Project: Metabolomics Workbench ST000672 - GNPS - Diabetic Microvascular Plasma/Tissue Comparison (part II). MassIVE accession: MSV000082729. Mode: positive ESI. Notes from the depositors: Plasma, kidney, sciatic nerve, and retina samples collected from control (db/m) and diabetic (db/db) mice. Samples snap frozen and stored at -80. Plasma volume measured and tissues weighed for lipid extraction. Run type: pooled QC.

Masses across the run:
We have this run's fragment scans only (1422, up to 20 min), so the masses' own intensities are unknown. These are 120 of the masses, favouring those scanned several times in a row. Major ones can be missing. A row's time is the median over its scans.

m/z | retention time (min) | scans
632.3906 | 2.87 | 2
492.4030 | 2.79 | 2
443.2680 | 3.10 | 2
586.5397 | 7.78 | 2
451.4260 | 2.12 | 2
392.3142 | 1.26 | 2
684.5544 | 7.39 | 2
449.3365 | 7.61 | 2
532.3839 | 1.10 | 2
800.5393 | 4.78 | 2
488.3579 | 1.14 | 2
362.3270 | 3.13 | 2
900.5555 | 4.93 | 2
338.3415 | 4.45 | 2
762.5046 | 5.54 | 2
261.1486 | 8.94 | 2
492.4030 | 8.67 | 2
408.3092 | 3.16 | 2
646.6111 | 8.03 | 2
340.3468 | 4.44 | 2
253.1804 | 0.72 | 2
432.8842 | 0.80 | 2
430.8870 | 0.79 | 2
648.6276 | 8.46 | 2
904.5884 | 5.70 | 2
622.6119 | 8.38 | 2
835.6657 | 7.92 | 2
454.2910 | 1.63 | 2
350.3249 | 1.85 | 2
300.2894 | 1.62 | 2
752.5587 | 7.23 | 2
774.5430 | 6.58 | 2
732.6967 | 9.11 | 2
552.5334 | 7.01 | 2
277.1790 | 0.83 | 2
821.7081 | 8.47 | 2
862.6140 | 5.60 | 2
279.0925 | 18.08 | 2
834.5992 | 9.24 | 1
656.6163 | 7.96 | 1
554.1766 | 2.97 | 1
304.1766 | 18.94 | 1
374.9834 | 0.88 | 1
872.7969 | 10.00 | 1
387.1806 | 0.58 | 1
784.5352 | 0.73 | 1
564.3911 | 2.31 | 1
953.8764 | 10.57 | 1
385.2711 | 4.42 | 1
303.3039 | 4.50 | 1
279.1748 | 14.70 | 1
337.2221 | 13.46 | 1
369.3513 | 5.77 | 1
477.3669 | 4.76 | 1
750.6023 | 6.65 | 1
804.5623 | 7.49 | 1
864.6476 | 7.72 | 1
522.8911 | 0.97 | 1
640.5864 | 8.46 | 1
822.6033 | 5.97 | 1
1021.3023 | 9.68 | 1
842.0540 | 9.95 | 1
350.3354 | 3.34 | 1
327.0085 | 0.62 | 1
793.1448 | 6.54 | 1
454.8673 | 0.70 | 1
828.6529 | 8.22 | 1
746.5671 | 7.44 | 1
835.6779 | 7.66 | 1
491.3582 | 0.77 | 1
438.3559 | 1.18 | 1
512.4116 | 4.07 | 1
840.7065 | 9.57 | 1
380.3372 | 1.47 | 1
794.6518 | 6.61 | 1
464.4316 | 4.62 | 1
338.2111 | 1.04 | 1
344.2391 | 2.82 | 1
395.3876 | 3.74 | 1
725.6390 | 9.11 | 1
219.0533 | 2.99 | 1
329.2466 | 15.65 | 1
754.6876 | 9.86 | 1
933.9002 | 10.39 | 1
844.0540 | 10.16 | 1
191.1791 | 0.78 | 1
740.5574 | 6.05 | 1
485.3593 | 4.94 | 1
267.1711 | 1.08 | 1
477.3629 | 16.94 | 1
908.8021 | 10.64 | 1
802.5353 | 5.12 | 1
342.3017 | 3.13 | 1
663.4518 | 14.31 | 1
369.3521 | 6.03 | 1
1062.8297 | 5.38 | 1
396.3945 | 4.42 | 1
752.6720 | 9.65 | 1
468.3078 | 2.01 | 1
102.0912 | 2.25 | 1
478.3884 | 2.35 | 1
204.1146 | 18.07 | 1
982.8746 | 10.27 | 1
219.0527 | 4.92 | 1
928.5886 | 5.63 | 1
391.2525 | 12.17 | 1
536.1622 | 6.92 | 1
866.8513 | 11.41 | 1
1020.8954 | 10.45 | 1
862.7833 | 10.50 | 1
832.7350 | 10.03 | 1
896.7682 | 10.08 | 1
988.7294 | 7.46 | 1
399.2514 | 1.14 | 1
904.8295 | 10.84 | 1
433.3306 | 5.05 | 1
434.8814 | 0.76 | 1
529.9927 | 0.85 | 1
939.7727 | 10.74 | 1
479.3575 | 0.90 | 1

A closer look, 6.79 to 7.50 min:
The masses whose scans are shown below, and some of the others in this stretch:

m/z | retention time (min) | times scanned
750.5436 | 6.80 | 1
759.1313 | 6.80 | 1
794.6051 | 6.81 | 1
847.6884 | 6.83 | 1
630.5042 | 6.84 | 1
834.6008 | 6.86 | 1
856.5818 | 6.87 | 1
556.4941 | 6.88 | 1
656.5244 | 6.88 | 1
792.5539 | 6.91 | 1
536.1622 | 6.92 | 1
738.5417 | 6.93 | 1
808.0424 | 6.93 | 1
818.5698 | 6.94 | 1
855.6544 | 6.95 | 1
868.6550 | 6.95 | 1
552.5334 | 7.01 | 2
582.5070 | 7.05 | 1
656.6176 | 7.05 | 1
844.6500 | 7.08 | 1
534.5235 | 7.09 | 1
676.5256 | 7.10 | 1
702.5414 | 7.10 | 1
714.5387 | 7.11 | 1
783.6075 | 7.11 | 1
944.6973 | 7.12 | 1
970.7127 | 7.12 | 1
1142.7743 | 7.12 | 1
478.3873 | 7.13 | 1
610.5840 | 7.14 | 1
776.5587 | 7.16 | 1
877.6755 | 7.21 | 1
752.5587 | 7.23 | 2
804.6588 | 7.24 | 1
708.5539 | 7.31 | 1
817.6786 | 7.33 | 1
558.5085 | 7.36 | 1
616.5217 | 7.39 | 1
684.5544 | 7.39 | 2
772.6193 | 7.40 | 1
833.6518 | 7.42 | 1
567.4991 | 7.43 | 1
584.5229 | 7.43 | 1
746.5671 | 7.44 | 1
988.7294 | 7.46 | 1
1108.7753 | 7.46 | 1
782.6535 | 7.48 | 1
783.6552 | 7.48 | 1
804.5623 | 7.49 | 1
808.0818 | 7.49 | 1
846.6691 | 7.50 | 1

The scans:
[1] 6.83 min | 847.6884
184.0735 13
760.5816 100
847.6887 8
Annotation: Probably PC 39:1, C47H92NO8P, as [M+NH4]+. This scan alone may not settle the call.
Peak assignments:
- 847.6887 = C47H96N2O8P+ (precursor)
- 760.5816 = C42H83NO8P+
- 184.0735 = C5H15NO4P+

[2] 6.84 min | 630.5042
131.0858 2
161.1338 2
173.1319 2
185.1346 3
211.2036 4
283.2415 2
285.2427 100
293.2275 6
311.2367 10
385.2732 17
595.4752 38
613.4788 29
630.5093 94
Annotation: Level 3: DG 14:0_22:6 | C39H64O5 | [M+NH4]+.
Peak assignments:
- 630.5093 = C39H68NO5+ (precursor)
- 595.4752 = C39H63O4+
- 385.2732 = C25H37O3+
- 311.2367 = C22H31O+
- 293.2275 = C22H29+
- 285.2427 = C17H33O3+

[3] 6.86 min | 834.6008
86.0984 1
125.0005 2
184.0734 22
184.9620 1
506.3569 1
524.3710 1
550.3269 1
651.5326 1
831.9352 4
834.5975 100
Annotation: Fragments are those of a phosphatidylcholine. Mass fits PC 40:6, C48H84NO8P, as [M+H]+.
Peak assignments:
- 834.5975 = C48H85NO8P+ (precursor)
- 184.0734 = C5H15NO4P+
- 125.0005 = C2H6O4P+

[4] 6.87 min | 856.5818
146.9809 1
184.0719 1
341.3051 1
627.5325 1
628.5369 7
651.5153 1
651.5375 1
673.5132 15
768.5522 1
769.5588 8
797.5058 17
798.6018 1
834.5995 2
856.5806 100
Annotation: Appears at about the same time as scan 3, and the two masses fit one molecule, C48H84NO8P, as [M+H]+ there and [M+Na]+ here. Tentatively the lipid PC 40:6 (C48H84NO8P, [M+Na]+).
Peak assignments:
- 856.5806 = C48H84NNaO8P+ (precursor)
- 797.5058 = C45H75NaO8P+
- 628.5369 = C35H76NNaO4P+

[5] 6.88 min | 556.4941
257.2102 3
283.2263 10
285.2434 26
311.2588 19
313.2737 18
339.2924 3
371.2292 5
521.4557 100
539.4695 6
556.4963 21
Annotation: Level 3: DG 30:1 | C33H62O5 | [M+NH4]+.
Peak assignments:
- 556.4963 = C33H66NO5+ (precursor)
- 539.4695 = C33H63O5+
- 521.4557 = C33H61O4+
- 313.2737 = C19H37O3+
- 311.2588 = C19H35O3+
- 285.2434 = C17H33O3+
- 283.2263 = C17H31O3+

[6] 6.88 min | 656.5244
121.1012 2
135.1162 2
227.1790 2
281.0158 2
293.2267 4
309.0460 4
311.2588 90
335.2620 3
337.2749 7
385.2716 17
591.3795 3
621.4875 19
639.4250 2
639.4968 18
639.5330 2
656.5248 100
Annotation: Level 3: DG 16:1_22:6 | C41H66O5 | [M+NH4]+.
Peak assignments:
- 656.5248 = C41H70NO5+ (precursor)
- 639.4968 = C41H67O5+
- 621.4875 = C41H65O4+
- 385.2716 = C25H37O3+
- 337.2749 = C21H37O3+
- 311.2588 = C19H35O3+
- 293.2267 = C22H29+

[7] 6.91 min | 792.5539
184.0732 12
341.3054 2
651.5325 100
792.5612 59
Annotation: The ion is best explained as C45H79NO8P+.
Peak assignments:
- 792.5612 = C45H79NO8P+ (precursor)
- 184.0732 = C5H15NO4P+

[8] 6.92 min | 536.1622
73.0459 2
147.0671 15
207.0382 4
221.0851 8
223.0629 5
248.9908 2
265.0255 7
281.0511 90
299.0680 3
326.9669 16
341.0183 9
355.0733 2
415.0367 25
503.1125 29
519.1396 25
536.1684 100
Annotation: Reads as siloxane background ion.

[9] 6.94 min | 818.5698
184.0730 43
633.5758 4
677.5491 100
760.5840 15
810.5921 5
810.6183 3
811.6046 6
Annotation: Composition C47H81NO8P+; not identified further.

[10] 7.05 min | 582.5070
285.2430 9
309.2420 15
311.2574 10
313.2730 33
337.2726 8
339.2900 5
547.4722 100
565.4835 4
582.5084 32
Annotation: diacylglycerol; DG 32:2; C35H64O5; [M+NH4]+.
Peak assignments:
- 582.5084 = C35H68NO5+ (precursor)
- 547.4722 = C35H63O4+
- 339.2900 = C21H39O3+
- 337.2726 = C21H37O3+
- 313.2730 = C19H37O3+
- 311.2574 = C19H35O3+
- 309.2420 = C19H33O3+
- 285.2430 = C17H33O3+

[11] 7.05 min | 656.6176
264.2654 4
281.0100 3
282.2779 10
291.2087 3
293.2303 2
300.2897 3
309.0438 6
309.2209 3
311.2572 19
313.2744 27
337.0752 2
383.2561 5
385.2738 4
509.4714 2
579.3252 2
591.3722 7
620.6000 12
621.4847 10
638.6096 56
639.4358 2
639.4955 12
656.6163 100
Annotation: Ion C40H82NO5+, likely [M+H]+ of C40H81NO5; structure open. Class: Sphingolipids.
Peak assignments:
- 656.6163 = C40H82NO5+ (precursor)
- 638.6096 = C40H80NO4+
- 620.6000 = C40H78NO3+
- 313.2744 = C19H37O3+
- 311.2572 = C19H35O3+
- 300.2897 = C18H38NO2+
- 282.2779 = C18H36NO+

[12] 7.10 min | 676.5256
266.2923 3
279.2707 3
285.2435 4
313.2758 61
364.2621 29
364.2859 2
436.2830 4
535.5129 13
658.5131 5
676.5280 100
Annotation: Tentatively the lipid PE O-32:1 (C37H74NO7P, [M+H]+).
Peak assignments:
- 676.5280 = C37H75NO7P+ (precursor)
- 658.5131 = C37H73NO6P+
- 436.2830 = C21H43NO6P+
- 313.2758 = C19H37O3+
- 285.2435 = C17H33O3+

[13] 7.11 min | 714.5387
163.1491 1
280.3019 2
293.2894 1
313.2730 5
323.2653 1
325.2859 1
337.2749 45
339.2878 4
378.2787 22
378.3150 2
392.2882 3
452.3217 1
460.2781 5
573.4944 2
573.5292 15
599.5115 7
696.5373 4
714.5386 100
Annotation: Composition C40H77NO7P+; not identified further. Class: Glycerophospholipids.
Peak assignments:
- 714.5386 = C40H77NO7P+ (precursor)
- 696.5373 = C40H75NO6P+
- 339.2878 = C21H39O3+
- 337.2749 = C21H37O3+
- 313.2730 = C19H37O3+
- 280.3019 = C19H38N+

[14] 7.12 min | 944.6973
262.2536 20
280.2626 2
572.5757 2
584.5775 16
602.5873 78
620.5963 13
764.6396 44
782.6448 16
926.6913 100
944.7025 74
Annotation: Tentatively the lipid Hex2Cer 40:2;O2 (C52H97NO13, [M+H]+).
Peak assignments:
- 944.7025 = C52H98NO13+ (precursor)
- 926.6913 = C52H96NO12+
- 782.6448 = C50H86O6+•
- 764.6396 = C46H86NO7+
- 620.5963 = C40H78NO3+
- 602.5873 = C40H76NO2+
- 584.5775 = C40H74NO+
- 262.2536 = C18H32N+

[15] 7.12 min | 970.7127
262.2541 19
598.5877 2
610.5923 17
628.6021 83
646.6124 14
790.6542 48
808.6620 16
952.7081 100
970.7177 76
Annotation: Tentatively the lipid Hex2Cer 42:3;O2 (C54H99NO13, [M+H]+).
Peak assignments:
- 970.7177 = C54H100NO13+ (precursor)
- 952.7081 = C54H98NO12+
- 808.6620 = C48H90NO8+
- 790.6542 = C48H88NO7+
- 646.6124 = C42H80NO3+
- 628.6021 = C42H78NO2+
- 610.5923 = C42H76NO+
- 262.2541 = C18H32N+

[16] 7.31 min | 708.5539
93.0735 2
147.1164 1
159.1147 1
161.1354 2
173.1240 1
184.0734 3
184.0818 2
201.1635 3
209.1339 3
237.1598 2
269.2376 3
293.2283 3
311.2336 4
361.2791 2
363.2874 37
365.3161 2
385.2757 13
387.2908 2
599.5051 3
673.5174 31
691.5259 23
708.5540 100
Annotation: Level 3: DG 20:3_22:6 | C45H70O5 | [M+NH4]+.
Peak assignments:
- 708.5540 = C45H74NO5+ (precursor)
- 691.5259 = C45H71O5+
- 673.5174 = C45H69O4+
- 599.5051 = C39H67O4+
- 387.2908 = C25H39O3+
- 385.2757 = C25H37O3+
- 363.2874 = C23H39O3+
- 293.2283 = C22H29+
- 209.1339 = C16H17+
- 201.1635 = C15H21+

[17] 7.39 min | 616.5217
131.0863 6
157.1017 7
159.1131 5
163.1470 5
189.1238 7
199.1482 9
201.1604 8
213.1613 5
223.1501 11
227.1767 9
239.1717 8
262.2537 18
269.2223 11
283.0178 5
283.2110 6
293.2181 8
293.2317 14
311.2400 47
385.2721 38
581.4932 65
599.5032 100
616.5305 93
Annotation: Low-mass fragments fit 157.1017 C12H13+, 131.0863 C10H11+. No formula scored well. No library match.

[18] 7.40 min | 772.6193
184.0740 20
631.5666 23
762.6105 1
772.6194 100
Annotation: Probably PC O-36:2, C44H86NO7P, as [M+H]+.
Peak assignments:
- 772.6194 = C44H87NO7P+ (precursor)
- 631.5666 = C41H75O4+
- 184.0740 = C5H15NO4P+

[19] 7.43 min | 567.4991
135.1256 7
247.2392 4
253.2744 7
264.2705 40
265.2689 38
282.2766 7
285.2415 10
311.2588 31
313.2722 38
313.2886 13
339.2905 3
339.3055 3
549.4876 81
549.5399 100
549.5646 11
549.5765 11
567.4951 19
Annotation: Composition C35H67O5+; not identified further. Much of the strong signal is not assigned to this ion.

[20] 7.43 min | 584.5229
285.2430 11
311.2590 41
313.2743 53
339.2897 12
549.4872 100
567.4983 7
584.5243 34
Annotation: DG 16:0_16:1, C35H66O5, [M+NH4]+; diacylglycerol by its class-specific fragments.
Peak assignments:
- 584.5243 = C35H70NO5+ (precursor)
- 567.4983 = C35H67O5+
- 549.4872 = C35H65O4+
- 339.2897 = C21H39O3+
- 313.2743 = C19H37O3+
- 311.2590 = C19H35O3+
- 285.2430 = C17H33O3+

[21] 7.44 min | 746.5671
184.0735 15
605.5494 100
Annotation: Composition C41H81NO8P+; not identified further. Class: Glycerophospholipids.
Peak assignments:
- 605.5494 = C39H73O4+
- 184.0735 = C5H15NO4P+

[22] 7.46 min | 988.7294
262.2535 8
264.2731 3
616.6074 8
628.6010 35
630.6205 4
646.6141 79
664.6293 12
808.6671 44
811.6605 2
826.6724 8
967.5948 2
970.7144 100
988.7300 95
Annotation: Tentatively the lipid Hex2Cer 42:2;O3 (C54H101NO14, [M+H]+).
Peak assignments:
- 988.7300 = C54H102NO14+ (precursor)
- 970.7144 = C54H100NO13+
- 826.6724 = C48H92NO9+
- 808.6671 = C48H90NO8+
- 646.6141 = C42H80NO3+
- 628.6010 = C42H78NO2+
- 616.6074 = C41H78NO2+
- 262.2535 = C18H32N+

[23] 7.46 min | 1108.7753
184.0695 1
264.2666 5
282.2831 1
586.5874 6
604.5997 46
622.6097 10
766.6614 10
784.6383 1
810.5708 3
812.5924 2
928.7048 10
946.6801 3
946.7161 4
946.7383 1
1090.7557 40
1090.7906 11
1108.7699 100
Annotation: Composition C58H110NO18+; not identified further. Class: Sphingolipids.
Peak assignments:
- 1108.7699 = C58H110NO18+ (precursor)
- 1090.7557 = C58H108NO17+
- 946.7161 = C52H100NO13+
- 946.6801 = C51H96NO14+
- 928.7048 = C52H98NO12+
- 766.6614 = C46H88NO7+
- 622.6097 = C40H80NO3+

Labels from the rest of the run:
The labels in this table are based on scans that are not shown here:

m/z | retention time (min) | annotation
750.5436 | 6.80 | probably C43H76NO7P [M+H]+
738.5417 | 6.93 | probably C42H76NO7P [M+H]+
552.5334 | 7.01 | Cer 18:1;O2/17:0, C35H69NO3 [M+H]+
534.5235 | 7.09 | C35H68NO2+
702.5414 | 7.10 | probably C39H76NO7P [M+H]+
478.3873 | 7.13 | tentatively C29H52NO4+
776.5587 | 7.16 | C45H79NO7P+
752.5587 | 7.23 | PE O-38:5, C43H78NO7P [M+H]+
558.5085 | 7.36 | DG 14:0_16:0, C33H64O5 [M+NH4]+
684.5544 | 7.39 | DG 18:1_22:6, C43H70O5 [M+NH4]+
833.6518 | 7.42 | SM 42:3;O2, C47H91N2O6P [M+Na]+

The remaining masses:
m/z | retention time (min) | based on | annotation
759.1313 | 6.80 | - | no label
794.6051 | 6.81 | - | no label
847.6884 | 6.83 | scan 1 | likely PC 39:1, C47H92NO8P [M+NH4]+
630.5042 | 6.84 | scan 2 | DG 14:0_22:6, C39H64O5 [M+NH4]+
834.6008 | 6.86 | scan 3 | PC 40:6, C48H84NO8P [M+H]+
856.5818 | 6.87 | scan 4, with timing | probably [M+Na]+ of the molecule that gives 834.6008 (PC 40:6)
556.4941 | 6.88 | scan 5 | DG 30:1, C33H62O5 [M+NH4]+
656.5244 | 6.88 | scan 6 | DG 16:1_22:6, C41H66O5 [M+NH4]+
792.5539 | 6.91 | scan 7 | C45H79NO8P+
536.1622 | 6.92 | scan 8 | probably a siloxane background ion
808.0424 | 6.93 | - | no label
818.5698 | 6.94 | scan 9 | probably C47H81NO8P+
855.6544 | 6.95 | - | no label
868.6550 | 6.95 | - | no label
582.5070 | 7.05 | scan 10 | DG 32:2, C35H64O5 [M+NH4]+
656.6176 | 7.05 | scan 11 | probably C40H81NO5 [M+H]+
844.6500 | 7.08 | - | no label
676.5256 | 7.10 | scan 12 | tentatively PE O-32:1, C37H74NO7P [M+H]+
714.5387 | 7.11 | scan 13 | C40H77NO7P+
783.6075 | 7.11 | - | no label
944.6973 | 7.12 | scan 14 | tentatively Hex2Cer 40:2;O2, C52H97NO13 [M+H]+
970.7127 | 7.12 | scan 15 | tentatively Hex2Cer 42:3;O2, C54H99NO13 [M+H]+
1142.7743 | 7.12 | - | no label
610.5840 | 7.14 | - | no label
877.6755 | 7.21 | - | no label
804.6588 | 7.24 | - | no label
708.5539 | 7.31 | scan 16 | DG 20:3_22:6, C45H70O5 [M+NH4]+
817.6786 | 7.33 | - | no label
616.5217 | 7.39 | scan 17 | no label
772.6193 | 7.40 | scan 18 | likely PC O-36:2, C44H86NO7P [M+H]+
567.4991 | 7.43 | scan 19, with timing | probably [M+H]+ of the molecule that gives 584.5229 (DG 16:0_16:1)
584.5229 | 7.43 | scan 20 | DG 16:0_16:1, C35H66O5 [M+NH4]+
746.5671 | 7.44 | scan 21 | C41H81NO8P+
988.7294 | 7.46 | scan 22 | tentatively Hex2Cer 42:2;O3, C54H101NO14 [M+H]+
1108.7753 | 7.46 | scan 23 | C58H110NO18+
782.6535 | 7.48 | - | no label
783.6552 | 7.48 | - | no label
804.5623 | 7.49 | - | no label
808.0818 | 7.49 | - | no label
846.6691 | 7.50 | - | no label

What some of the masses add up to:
- At 6.86 min, 2 masses probably come from one molecule, PC 40:6 (C48H84NO8P): 834.6008 [M+H]+ and 856.5818 [M+Na]+.
- At 7.43 min, 2 masses probably come from one molecule, DG 16:0_16:1 (C35H66O5): 584.5229 [M+NH4]+ and 567.4991 [M+H]+.